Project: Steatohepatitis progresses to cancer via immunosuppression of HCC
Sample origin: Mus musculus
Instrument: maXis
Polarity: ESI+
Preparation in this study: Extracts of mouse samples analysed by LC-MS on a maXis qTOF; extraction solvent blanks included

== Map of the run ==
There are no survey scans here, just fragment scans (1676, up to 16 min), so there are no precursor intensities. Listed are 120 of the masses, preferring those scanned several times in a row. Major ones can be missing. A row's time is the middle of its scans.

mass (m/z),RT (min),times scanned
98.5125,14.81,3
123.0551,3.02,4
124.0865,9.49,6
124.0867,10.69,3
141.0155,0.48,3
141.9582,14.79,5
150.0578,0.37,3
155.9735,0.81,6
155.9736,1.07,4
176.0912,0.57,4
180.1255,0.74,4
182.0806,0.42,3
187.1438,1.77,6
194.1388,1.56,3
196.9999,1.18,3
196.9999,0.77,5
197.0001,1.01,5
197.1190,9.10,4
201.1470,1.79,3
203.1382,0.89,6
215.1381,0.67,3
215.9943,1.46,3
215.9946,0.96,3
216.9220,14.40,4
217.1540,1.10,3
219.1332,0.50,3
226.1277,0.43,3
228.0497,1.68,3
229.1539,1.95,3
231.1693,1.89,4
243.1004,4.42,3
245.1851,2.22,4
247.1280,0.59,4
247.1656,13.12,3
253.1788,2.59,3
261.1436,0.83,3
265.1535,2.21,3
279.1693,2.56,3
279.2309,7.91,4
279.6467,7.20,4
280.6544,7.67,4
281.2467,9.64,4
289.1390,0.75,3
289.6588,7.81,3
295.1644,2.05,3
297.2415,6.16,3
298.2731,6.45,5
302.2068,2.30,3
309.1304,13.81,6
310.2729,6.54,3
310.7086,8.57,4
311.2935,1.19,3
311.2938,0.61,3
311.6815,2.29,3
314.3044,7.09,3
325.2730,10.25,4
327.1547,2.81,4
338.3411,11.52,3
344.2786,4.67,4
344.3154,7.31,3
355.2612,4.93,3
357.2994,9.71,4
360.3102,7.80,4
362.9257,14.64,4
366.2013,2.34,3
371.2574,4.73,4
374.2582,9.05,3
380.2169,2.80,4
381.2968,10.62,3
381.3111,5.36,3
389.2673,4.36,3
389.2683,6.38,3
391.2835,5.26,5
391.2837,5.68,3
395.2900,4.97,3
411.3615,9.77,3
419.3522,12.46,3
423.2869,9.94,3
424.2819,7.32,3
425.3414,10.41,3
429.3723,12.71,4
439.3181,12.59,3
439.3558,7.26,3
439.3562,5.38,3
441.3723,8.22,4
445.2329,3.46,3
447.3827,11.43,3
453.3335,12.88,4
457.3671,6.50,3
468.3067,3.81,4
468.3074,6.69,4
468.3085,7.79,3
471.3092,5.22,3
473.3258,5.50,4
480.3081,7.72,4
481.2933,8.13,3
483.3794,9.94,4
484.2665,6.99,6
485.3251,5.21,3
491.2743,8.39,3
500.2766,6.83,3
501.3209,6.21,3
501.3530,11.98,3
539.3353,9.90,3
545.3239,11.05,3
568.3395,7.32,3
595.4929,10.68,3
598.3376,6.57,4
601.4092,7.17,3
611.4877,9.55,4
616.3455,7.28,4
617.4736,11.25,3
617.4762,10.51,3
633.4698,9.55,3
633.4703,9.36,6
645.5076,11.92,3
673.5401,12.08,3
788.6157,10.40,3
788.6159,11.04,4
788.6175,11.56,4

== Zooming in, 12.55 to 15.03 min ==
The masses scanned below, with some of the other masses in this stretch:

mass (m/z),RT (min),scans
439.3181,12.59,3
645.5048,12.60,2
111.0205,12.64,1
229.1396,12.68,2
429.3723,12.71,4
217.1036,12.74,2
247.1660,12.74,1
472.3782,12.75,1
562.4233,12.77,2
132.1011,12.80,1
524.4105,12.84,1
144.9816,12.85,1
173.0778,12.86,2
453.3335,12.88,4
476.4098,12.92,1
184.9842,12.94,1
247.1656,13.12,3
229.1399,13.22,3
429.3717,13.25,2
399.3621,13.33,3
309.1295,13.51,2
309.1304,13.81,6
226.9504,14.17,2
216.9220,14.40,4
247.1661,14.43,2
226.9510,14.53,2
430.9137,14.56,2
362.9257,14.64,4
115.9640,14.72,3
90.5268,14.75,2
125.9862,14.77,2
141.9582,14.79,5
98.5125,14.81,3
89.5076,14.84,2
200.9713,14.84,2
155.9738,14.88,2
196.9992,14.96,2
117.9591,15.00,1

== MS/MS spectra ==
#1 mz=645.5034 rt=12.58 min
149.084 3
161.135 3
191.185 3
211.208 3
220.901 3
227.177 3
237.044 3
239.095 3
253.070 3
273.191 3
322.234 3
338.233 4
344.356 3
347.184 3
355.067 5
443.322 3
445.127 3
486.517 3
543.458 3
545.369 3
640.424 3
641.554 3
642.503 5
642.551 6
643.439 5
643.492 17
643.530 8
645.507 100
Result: Best ion formula, uncertain: C40H69O6+. A better scan would help confirm this.

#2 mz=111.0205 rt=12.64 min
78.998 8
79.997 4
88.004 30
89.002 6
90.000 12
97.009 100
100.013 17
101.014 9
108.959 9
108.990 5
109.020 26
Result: Best ion formula, uncertain: C2H8O3P+. A better scan would help confirm this. Some main peaks are unassigned, so the spectrum may be mixed.

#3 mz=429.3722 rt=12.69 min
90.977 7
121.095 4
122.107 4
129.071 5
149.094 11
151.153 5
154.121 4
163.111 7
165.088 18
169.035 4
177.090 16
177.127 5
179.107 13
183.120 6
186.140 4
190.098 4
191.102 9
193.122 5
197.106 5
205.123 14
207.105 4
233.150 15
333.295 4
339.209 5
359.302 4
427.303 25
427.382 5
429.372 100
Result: Best ion formula, uncertain: C29H49O2+.

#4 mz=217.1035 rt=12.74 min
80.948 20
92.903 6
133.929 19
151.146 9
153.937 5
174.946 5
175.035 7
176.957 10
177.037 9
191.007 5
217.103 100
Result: Likely inorganic or metal-containing ion. A better scan would help confirm this. Estimated probability 0.70.

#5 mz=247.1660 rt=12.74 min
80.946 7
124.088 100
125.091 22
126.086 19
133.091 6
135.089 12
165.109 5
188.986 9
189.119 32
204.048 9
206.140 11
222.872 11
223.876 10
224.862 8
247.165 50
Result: Composition C12H19N6+; not identified further. A better scan would help confirm this.

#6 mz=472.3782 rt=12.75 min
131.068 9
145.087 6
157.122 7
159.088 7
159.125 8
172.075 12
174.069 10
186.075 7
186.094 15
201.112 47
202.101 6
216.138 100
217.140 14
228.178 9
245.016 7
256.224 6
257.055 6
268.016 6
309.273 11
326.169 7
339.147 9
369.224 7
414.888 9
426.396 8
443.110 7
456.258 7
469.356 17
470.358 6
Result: Best ion formula, uncertain: C30H50NO3+.

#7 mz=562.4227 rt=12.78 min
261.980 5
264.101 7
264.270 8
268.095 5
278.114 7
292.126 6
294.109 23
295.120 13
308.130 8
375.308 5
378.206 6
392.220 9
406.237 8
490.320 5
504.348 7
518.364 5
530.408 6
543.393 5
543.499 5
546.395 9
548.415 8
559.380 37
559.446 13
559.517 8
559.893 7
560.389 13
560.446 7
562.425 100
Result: Best ion formula, uncertain: C30H61NO6P+.

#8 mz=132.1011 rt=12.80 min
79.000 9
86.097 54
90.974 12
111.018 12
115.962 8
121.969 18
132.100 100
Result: Small ions: 86.097 C5H12N+.

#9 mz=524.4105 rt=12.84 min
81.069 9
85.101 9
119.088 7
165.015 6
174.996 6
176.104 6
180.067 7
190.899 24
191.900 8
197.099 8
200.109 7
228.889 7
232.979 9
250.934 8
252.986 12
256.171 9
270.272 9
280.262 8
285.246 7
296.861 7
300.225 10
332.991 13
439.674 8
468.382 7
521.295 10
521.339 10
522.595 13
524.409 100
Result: Best ion formula, uncertain: C27H59NO6P+. A better scan would help confirm this.

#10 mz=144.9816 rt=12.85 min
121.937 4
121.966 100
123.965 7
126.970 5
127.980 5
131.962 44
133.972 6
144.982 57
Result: Likely inorganic or metal-containing ion. Estimated probability 0.80.

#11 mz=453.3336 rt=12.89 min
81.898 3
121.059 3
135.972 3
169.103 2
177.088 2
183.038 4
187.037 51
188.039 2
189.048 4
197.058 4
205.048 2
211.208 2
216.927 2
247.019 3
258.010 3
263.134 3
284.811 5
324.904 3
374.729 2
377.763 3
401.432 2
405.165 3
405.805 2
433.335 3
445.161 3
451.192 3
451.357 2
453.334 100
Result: Best ion formula, uncertain: C30H45O3+. A better scan would help confirm this.

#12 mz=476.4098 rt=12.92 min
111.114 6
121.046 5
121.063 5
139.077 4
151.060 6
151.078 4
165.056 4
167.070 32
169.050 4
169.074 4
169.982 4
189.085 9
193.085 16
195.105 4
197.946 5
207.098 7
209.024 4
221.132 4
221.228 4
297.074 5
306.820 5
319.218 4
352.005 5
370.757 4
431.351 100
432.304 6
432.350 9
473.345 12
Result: Best ion formula, uncertain: C30H54NO3+. Estimated probability 0.82.
Assigned peaks:
121.063 C8H9O+
167.070 C9H11O3+
193.085 C11H13O3+
221.132 C17H17+
431.351 C28H47O3+

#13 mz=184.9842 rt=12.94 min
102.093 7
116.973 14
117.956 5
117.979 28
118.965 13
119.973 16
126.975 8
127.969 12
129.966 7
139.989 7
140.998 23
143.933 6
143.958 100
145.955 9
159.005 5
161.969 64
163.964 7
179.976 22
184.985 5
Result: Likely inorganic or metal-containing ion. Estimated probability 0.80.

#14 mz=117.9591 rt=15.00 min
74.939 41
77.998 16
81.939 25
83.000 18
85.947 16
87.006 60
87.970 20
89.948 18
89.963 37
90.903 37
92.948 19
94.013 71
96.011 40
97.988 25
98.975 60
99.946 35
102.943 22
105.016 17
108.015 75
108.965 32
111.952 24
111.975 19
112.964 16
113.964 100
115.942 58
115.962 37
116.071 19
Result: Precursor loses CO to 89.963, 2 H2O to 81.939.

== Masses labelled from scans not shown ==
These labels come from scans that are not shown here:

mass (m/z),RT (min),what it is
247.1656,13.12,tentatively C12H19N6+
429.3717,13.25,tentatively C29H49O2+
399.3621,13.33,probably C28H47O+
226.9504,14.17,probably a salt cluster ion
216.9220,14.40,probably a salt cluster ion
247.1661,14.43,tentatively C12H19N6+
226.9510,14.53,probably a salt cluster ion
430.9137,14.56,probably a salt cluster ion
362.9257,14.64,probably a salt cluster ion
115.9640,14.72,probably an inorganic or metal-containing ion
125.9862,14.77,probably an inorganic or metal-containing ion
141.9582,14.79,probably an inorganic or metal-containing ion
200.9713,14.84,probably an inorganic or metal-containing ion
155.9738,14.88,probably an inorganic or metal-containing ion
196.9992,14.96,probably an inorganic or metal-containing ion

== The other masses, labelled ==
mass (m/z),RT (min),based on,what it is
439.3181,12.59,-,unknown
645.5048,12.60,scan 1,tentatively C40H69O6+
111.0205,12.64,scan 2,tentatively C2H8O3P+ (the spectrum may be mixed)
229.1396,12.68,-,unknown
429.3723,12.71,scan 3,tentatively C29H49O2+
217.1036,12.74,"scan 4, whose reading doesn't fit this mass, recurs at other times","unknown (perhaps background, or a peak's tail)"
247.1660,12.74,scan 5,probably C12H19N6+
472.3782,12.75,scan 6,tentatively C30H50NO3+
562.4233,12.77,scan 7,tentatively C30H61NO6P+
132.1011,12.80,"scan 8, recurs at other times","unknown (perhaps background, or a peak's tail)"
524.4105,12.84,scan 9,tentatively C27H59NO6P+
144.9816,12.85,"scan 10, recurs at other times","probably an inorganic or metal-containing ion (perhaps background, or a peak's tail)"
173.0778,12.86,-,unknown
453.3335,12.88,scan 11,tentatively C30H45O3+
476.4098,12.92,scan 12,tentatively C30H54NO3+
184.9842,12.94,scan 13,probably an inorganic or metal-containing ion
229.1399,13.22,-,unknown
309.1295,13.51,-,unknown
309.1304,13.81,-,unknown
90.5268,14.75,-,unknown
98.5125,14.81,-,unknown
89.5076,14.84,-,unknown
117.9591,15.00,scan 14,unknown